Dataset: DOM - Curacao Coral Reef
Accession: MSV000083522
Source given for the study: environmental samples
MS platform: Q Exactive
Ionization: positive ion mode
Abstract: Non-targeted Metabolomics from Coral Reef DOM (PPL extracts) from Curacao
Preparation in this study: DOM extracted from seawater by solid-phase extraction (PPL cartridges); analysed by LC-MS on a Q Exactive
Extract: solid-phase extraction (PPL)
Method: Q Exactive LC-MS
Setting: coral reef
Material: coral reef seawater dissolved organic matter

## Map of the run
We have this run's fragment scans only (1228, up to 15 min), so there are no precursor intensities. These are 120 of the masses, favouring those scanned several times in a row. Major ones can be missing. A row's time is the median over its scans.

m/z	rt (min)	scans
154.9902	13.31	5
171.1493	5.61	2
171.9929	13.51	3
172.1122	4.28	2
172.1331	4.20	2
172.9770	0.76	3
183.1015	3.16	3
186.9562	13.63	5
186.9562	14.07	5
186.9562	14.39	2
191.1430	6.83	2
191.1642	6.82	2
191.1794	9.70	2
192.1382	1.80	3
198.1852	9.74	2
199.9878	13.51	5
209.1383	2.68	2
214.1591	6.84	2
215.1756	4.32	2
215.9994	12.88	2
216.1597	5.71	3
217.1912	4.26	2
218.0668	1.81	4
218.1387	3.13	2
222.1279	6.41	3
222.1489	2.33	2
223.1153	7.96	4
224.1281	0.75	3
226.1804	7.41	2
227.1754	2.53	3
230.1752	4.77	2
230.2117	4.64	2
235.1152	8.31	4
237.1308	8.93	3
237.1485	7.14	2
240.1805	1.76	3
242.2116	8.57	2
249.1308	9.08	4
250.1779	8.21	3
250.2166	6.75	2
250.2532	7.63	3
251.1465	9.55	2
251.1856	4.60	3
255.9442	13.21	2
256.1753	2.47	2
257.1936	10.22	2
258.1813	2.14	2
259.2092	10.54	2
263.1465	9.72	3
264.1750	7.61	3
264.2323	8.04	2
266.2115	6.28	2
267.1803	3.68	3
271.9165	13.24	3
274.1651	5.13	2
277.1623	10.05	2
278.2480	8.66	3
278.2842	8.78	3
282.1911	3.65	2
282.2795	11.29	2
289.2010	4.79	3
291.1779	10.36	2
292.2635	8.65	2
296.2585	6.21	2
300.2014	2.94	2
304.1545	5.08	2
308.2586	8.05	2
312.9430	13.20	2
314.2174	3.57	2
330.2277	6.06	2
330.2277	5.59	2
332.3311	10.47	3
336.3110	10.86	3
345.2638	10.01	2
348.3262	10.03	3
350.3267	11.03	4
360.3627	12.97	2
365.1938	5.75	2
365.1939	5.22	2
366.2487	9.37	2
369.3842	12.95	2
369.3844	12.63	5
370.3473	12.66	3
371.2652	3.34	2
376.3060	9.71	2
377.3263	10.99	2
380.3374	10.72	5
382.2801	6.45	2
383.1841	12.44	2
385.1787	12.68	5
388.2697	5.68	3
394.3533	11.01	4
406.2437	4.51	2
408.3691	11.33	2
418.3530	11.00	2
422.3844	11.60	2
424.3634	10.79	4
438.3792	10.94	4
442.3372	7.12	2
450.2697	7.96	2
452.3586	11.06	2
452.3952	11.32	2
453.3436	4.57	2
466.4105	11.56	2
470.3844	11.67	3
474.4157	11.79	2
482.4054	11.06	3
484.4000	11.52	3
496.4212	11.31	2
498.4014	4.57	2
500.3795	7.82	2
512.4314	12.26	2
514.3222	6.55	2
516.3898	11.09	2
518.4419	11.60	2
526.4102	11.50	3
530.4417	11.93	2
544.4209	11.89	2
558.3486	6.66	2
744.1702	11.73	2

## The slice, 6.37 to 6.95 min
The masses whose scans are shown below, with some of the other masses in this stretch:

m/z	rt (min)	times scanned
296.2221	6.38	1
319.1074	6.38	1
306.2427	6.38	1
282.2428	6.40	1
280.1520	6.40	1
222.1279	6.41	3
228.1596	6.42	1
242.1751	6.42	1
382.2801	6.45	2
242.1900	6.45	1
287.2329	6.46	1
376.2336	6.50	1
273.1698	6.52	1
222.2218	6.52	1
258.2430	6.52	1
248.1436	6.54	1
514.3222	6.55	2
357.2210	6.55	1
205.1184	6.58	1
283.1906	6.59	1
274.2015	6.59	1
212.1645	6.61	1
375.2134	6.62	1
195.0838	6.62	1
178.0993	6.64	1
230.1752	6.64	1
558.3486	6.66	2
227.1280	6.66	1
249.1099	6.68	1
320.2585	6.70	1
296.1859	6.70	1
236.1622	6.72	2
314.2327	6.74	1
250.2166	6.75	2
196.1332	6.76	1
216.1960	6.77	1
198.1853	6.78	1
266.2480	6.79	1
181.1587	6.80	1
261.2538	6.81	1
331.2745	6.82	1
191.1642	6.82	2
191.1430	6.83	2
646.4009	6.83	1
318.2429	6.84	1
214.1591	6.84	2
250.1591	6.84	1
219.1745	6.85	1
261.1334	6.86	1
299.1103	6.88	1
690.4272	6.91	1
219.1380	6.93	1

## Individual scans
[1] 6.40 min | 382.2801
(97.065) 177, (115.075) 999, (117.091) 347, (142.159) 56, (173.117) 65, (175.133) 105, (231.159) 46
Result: The ion is C18H40NO7+. Class: Organooxygen compounds.
Assigned peaks: 97.065 C6H9O+ | 115.075 C6H11O2+ | 117.091 C6H13O2+ | 173.117 C9H17O3+ | 175.133 C9H19O3+

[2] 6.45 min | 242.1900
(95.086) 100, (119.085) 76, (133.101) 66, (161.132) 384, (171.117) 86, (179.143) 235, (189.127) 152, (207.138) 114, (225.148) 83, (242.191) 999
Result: Fragments with one fitting formula: 171.117 C13H15+, 161.132 C12H17+, 133.101 C10H13+, 119.085 C9H11+, 95.086 C7H11+. No formula scored well. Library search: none.

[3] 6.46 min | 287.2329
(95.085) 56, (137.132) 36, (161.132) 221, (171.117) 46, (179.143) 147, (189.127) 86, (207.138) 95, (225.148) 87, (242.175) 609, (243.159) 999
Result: Best ion formula, uncertain: C15H31N2O3+. This spectrum alone may not be enough to confirm it.

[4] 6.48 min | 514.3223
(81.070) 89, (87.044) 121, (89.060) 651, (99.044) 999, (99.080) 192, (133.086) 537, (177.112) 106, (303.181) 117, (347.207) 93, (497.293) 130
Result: Likely formula C23H44O11 ([M+NH4]+, ion C23H48NO11+).
Assigned peaks: 81.070 C6H9+ | 87.044 C4H7O2+ | 89.060 C4H9O2+ | 99.044 C5H7O2+ | 99.080 C6H11O+ | 133.086 C6H13O3+ | 177.112 C8H17O4+

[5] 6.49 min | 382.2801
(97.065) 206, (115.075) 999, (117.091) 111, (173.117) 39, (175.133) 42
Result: Likely formula C18H36O7 ([M+NH4]+, ion C18H40NO7+). Class: Organooxygen compounds.
Assigned peaks: 97.065 C6H9O+ | 115.075 C6H11O2+ | 117.091 C6H13O2+ | 175.133 C9H19O3+
Ranked candidates for C18H36O7 [M+NH4]+: CC(O)COC(C)COC(C)COC(C)COC(C)COCC1CO1 (in silico): 0.07 | CC(O)COC(C)COCC(C)OCC(C)OCC1COC(C)(C)O1: 0.04 | CC(=O)COCC(C)OCC(C)OCC(C)OCC(C)OCC(C)O (in silico): 0.03 | none of these: 0.86

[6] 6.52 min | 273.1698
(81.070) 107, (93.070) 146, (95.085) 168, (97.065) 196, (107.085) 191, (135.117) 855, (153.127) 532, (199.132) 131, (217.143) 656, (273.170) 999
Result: Likely formula C14H24O5 ([M+H]+, ion C14H25O5+).
Assigned peaks: 81.070 C6H9+ | 93.070 C7H9+ | 95.085 C7H11+ | 97.065 C6H9O+ | 107.085 C8H11+ | 135.117 C10H15+ | 153.127 C10H17O+ | 199.132 C11H19O3+ loss of C3H6O2 | 217.143 C11H21O4+ loss of C3H4O | 273.170 C14H25O5+ precursor

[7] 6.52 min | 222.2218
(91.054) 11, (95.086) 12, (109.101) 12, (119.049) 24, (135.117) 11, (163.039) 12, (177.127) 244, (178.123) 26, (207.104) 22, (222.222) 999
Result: Best ion formula, uncertain: C15H28N+. This spectrum alone may not be enough to confirm it.

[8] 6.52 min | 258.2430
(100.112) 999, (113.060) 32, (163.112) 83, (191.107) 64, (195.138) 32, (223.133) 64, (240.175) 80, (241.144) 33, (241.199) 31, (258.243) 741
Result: Likely formula C15H31NO2 ([M+H]+, ion C15H32NO2+).
Assigned peaks: 100.112 C6H14N+ | 258.243 C15H32NO2+ precursor

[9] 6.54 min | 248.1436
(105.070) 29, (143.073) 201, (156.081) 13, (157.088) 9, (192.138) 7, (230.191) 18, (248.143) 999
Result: Likely formula C18H17N ([M+H]+, ion C18H18N+).
Assigned peaks: 105.070 C8H9+ | 143.073 C10H9N+• | 156.081 C11H10N+ loss of C7H8 | 248.143 C18H18N+ precursor
Ranked candidates for C18H17N [M+H]+: 1-(3-phenylpropyl)isoquinoline, c1ccc(CCCc2nccc3ccccc23)cc1: 0.12 | 5-(3-phenylpropyl)quinoline, c1ccc(CCCc2cccc3ncccc23)cc1 (in silico): 0.06 | 2-[2-(3-methylphenyl)ethyl]quinoline, Cc1cccc(CCc2ccc3ccccc3n2)c1: 0.05 | none of these: 0.77

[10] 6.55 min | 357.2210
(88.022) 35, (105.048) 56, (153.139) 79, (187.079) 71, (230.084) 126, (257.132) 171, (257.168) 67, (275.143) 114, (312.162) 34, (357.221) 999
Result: Mass differences fit C2H7N to 312.162. Tentative formulas, best first: C18H33N2O3S+ 0.60. Top candidate: [M+H]+ of C18H32N2O3S. Assuming C18H33N2O3S+: assigned product ions: 312.162 C16H26NO3S+, 275.143 C12H23N2O3S+, 257.168 C13H25N2OS+, 257.132 C12H21N2O2S+, 230.084 C10H16NO3S+, 187.079 C9H15O2S+, 153.139 C9H17N2+, 105.048 C3H9N2S+, 88.022 C3H6NS+. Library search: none.

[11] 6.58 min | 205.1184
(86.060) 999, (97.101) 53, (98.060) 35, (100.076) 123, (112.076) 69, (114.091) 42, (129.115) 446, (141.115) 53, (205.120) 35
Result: Likely formula C8H16N2O4 ([M+H]+, ion C8H17N2O4+).
Assigned peaks: 86.060 C4H8NO+ | 97.101 C7H13+ | 100.076 C5H10NO+ | 112.076 C6H10NO+ loss of C2H7NO3 | 114.091 C6H12NO+ loss of C2H5NO3 | 205.120 C8H17N2O4+ precursor
Ranked candidates for C8H16N2O4 [M+H]+: (8-amino-8-oxooctyl) nitrate, NC(=O)CCCCCCCO[N+](=O)[O-]: 0.24 | none of these: 0.76

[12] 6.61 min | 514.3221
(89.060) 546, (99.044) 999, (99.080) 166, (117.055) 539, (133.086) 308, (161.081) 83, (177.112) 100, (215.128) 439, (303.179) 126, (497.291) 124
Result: Likely formula C23H44O11 ([M+NH4]+, ion C23H48NO11+).
Assigned peaks: 89.060 C4H9O2+ | 99.044 C5H7O2+ | 99.080 C6H11O+ | 117.055 C5H9O3+ | 133.086 C6H13O3+ | 161.081 C7H13O4+ | 177.112 C8H17O4+ | 215.128 C11H19O4+

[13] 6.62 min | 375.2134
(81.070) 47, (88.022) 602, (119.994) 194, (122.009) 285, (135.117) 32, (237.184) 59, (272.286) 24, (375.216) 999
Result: Tentative formulas, best first: C18H35N2O2S2+ 0.84. Top candidate: [M+H]+ of C18H34N2O2S2. Assuming C18H35N2O2S2+: peaks explained: 237.184 C15H25O2+, 135.117 C10H15+, 122.009 C3H8NS2+, 119.994 C3H6NS2+, 88.022 C3H6NS+, 81.070 C6H9+. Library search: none.

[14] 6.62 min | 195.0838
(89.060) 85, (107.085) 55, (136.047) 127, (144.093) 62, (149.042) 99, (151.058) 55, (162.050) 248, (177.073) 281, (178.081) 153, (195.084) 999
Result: The ion is C11H15OS+.
Assigned peaks: 107.085 C8H11+ loss of C3H4OS | 144.093 C11H12+• | 149.042 C9H9S+ loss of C2H6O | 151.058 C9H11S+ loss of C2H4O | 162.050 C10H10S+• | 177.073 C11H13S+ loss of H2O | 178.081 C11H14S+• | 195.084 C11H15OS+ precursor

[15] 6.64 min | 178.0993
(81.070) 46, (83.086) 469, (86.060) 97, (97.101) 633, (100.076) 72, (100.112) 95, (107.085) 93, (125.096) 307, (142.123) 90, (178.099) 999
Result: Tentatively 8-chlorooctanamide, NC(=O)CCCCCCCCl (C8H16ClNO, [M+H]+). Class: Fatty Acyls.
Assigned peaks: 81.070 C6H9+ | 83.086 C6H11+ loss of C2H6ClNO | 86.060 C4H8NO+ loss of C4H9Cl | 97.101 C7H13+ loss of CH4ClNO | 100.076 C5H10NO+ loss of C3H7Cl | 100.112 C6H14N+ loss of C2H3ClO | 142.123 C8H16NO+ loss of HCl | 178.099 C8H17ClNO+ precursor
Ranked candidates for C8H16ClNO [M+H]+: 8-chlorooctanamide, NC(=O)CCCCCCCCl: 0.64 | none of these: 0.36

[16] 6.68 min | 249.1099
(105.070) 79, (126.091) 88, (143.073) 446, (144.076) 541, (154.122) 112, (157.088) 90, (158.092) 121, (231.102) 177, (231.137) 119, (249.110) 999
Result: The ion is C12H18NaO4+. Another ion of the same compound would help confirm this.

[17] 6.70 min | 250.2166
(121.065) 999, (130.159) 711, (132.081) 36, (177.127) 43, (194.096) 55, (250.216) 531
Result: Likely formula C16H27NO ([M+H]+, ion C16H28NO+).
Assigned peaks: 121.065 C8H9O+ | 130.159 C8H20N+ | 177.127 C12H17O+ loss of C4H11N | 250.216 C16H28NO+ precursor

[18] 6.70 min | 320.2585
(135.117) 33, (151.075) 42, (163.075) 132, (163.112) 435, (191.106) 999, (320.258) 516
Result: The ion is C20H34NO2+.
Assigned peaks: 151.075 C9H11O2+ | 163.075 C10H11O2+ | 163.112 C11H15O+ | 191.106 C12H15O2+ | 320.258 C20H34NO2+ precursor

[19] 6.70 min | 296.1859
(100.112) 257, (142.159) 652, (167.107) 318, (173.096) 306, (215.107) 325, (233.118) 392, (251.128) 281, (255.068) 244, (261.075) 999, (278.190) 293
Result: Best ion formula, uncertain: C16H26NO4+.

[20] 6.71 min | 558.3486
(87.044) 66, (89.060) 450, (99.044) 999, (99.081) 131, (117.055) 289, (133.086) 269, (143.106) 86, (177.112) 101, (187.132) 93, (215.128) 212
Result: Likely formula C25H48O12 ([M+NH4]+, ion C25H52NO12+).
Assigned peaks: 87.044 C4H7O2+ | 89.060 C4H9O2+ | 99.044 C5H7O2+ | 99.081 C6H11O+ | 117.055 C5H9O3+ | 133.086 C6H13O3+ | 143.106 C8H15O2+ | 177.112 C8H17O4+ | 187.132 C10H19O3+ | 215.128 C11H19O4+

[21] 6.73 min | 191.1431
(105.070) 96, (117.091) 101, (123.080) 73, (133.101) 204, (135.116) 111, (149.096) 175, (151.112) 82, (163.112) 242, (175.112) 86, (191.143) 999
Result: The ion is C13H19O+.
Assigned peaks: 105.070 C8H9+ loss of C5H10O | 123.080 C8H11O+ loss of C5H8 | 133.101 C10H13+ loss of C3H6O | 135.116 C10H15+ loss of C3H4O | 149.096 C10H13O+ loss of C3H6 | 151.112 C10H15O+ loss of C3H4 | 163.112 C11H15O+ loss of C2H4 | 175.112 C12H15O+ loss of CH4 | 191.143 C13H19O+ precursor

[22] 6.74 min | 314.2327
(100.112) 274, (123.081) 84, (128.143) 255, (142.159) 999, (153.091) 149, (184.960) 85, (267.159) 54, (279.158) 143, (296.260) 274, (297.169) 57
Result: Tentative formulas, best first: C17H32NO4+ 0.56. Assuming C17H32NO4+: assigned ions: 153.091 C9H13O2+, 142.159 C9H20N+, 128.143 C8H18N+, 123.081 C8H11O+, 100.112 C6H14N+. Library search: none.

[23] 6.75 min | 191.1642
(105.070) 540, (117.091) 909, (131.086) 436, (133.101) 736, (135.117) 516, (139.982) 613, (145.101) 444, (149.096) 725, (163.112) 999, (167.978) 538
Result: Likely formula C10H22O3 ([M+H]+, ion C10H23O3+).

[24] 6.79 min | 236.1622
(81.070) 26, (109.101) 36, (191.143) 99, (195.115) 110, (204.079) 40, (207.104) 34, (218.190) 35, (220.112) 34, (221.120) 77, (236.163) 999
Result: The ion is C12H23NNaO2+. Another ion of the same compound would help confirm this.

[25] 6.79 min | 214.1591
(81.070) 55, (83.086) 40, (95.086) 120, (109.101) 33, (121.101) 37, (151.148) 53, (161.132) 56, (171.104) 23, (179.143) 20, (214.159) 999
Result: The ion is C15H20N+.
Assigned peaks: 81.070 C6H9+ | 83.086 C6H11+ | 95.086 C7H11+ | 109.101 C8H13+ | 121.101 C9H13+ loss of C6H7N | 161.132 C12H17+ loss of C3H3N | 171.104 C12H13N+• | 214.159 C15H20N+ precursor

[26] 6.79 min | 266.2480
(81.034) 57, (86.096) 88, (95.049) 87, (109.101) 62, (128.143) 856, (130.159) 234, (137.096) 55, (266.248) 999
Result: Best ion formula, uncertain: C17H32NO+.
Assigned peaks: 81.034 C5H5O+ | 86.096 C5H12N+ | 95.049 C6H7O+ | 109.101 C8H13+ | 128.143 C8H18N+ | 130.159 C8H20N+ | 137.096 C9H13O+ | 266.248 C17H32NO+ precursor

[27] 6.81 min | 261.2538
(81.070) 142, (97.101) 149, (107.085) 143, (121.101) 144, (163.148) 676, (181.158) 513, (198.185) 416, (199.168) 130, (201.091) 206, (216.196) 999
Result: Best ion formula, uncertain: C14H33N2O2+.
Assigned peaks: 81.070 C6H9+ | 97.101 C7H13+ | 107.085 C8H11+ | 121.101 C9H13+ | 198.185 C12H24NO+ | 216.196 C12H26NO2+ loss of C2H7N

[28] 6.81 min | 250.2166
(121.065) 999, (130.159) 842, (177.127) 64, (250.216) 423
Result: Likely formula C16H27NO ([M+H]+, ion C16H28NO+).
Assigned peaks: 121.065 C8H9O+ | 130.159 C8H20N+ | 177.127 C12H17O+ loss of C4H11N | 250.216 C16H28NO+ precursor

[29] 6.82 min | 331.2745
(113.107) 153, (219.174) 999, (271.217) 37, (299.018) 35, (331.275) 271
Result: Likely formula C21H34N2O ([M+H]+, ion C21H35N2O+). Class: Benzene and substituted derivatives.
Assigned peaks: 113.107 C6H13N2+ | 219.174 C15H23O+ | 331.275 C21H35N2O+ precursor

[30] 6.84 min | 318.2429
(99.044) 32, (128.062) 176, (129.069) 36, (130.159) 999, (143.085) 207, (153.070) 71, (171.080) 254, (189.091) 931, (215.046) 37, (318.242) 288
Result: Likely formula C20H31NO2 ([M+H]+, ion C20H32NO2+).
Assigned peaks: 128.062 C10H8+• | 130.159 C8H20N+ | 143.085 C11H11+ | 153.070 C12H9+ | 171.080 C12H11O+ | 189.091 C12H13O2+ | 318.242 C20H32NO2+ precursor

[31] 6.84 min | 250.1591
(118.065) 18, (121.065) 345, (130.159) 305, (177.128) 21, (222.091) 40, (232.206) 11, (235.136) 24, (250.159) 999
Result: Fragments with one fitting formula: 130.159 C8H20N+, 118.065 C8H8N+. No formula scored well. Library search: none.

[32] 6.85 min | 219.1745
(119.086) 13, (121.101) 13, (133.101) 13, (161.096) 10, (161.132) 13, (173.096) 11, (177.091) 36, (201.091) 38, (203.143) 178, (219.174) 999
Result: Likely formula C15H22O ([M+H]+, ion C15H23O+).
Assigned peaks: 119.086 C9H11+ | 121.101 C9H13+ loss of C6H10O | 133.101 C10H13+ loss of C5H10O | 161.096 C11H13O+ loss of C4H10 | 161.132 C12H17+ loss of C3H6O | 203.143 C14H19O+ loss of CH4 | 219.174 C15H23O+ precursor
Ranked candidates for C15H22O [M+H]+: 3,5-Di-tert-butylbenzaldehyde, CC(C)(C)c1cc(C=O)cc(C(C)(C)C)c1: 0.30 | none of these: 0.70

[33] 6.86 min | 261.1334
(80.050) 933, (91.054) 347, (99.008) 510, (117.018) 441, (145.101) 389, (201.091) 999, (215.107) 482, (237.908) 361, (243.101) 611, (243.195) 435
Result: Best ion formula, uncertain: C12H21O6+. This spectrum alone may not be enough to confirm it.

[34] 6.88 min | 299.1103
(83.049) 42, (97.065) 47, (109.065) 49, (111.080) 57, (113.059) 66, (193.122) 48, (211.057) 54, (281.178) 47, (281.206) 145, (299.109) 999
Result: The ion is C12H20NaO7+. Another ion of the same compound would help confirm this.
Assigned peaks: 83.049 C5H7O+ | 97.065 C6H9O+ | 109.065 C7H9O+ | 111.080 C7H11O+ | 113.059 C6H9O2+ | 211.057 C8H12NaO5+ loss of C4H8O2 | 299.109 C12H20NaO7+ precursor

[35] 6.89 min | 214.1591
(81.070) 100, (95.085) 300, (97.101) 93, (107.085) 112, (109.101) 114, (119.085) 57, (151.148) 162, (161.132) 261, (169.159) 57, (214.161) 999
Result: Tentative formulas, best first: C15H20N+ 0.77. Assuming C15H20N+: assigned ions: 161.132 C12H17+, 119.085 C9H11+, 109.101 C8H13+, 107.085 C8H11+, 97.101 C7H13+, 95.085 C7H11+, 81.070 C6H9+. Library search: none.

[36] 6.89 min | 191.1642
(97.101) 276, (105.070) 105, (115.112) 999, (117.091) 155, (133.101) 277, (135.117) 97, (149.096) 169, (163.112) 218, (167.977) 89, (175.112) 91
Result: Likely formula C10H22O3 ([M+H]+, ion C10H23O3+).
Assigned peaks: 97.101 C7H13+ | 115.112 C7H15O+ loss of C3H8O2 | 117.091 C6H13O2+ loss of C4H10O

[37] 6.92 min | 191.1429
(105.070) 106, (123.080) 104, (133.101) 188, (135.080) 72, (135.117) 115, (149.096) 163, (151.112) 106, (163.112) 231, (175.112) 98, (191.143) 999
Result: The ion is C13H19O+.
Assigned peaks: 105.070 C8H9+ loss of C5H10O | 123.080 C8H11O+ loss of C5H8 | 133.101 C10H13+ loss of C3H6O | 135.080 C9H11O+ loss of C4H8 | 135.117 C10H15+ loss of C3H4O | 149.096 C10H13O+ loss of C3H6 | 151.112 C10H15O+ loss of C3H4 | 163.112 C11H15O+ loss of C2H4 | 175.112 C12H15O+ loss of CH4 | 191.143 C13H19O+ precursor

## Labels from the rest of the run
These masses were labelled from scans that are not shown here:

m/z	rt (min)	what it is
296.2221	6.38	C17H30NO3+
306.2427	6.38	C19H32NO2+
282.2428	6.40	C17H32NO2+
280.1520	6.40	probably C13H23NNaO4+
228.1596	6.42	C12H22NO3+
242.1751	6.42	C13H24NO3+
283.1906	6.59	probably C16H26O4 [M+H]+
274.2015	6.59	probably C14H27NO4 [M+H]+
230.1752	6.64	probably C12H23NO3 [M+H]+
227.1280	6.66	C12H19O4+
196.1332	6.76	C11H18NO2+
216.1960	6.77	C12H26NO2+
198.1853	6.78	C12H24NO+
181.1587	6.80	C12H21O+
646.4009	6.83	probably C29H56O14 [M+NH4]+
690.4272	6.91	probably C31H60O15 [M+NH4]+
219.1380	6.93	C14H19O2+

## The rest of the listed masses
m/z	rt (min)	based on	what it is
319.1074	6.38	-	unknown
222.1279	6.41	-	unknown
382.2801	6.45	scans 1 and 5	probably C18H36O7 [M+NH4]+
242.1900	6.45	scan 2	unknown
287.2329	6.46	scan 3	tentatively C15H31N2O3+
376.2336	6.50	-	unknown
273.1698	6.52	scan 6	probably C14H24O5 [M+H]+
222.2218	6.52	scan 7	tentatively C15H28N+
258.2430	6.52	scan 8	probably C15H31NO2 [M+H]+
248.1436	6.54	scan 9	probably C18H17N [M+H]+
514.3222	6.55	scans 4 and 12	probably C23H44O11 [M+NH4]+
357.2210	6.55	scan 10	unknown
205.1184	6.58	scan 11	probably C8H16N2O4 [M+H]+
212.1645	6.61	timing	probably [M+H-H2O]+ of the molecule that gives 230.1752 (C12H23NO3)
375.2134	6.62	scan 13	unknown
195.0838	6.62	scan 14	C11H15OS+
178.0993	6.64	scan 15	tentatively 8-chlorooctanamide, C8H16ClNO [M+H]+
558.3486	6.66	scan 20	probably C25H48O12 [M+NH4]+
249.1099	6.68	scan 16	probably C12H18NaO4+
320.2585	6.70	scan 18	C20H34NO2+
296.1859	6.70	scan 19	tentatively C16H26NO4+
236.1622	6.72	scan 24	probably C12H23NNaO2+
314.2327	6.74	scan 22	unknown
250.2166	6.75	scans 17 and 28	probably C16H27NO [M+H]+
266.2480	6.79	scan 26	tentatively C17H32NO+
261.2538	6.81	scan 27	tentatively C14H33N2O2+
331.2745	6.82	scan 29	probably C21H34N2O [M+H]+
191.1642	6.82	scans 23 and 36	probably C10H22O3 [M+H]+
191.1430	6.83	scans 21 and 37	C13H19O+
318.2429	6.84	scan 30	probably C20H31NO2 [M+H]+
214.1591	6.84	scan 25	C15H20N+
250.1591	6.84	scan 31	unknown
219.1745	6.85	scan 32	probably C15H22O [M+H]+
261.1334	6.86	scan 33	tentatively C12H21O6+
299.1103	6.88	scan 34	probably C12H20NaO7+

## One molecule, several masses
- At 6.64 min, 2 masses probably come from one molecule, C12H23NO3: 230.1752 [M+H]+ and 212.1645 [M+H-H2O]+.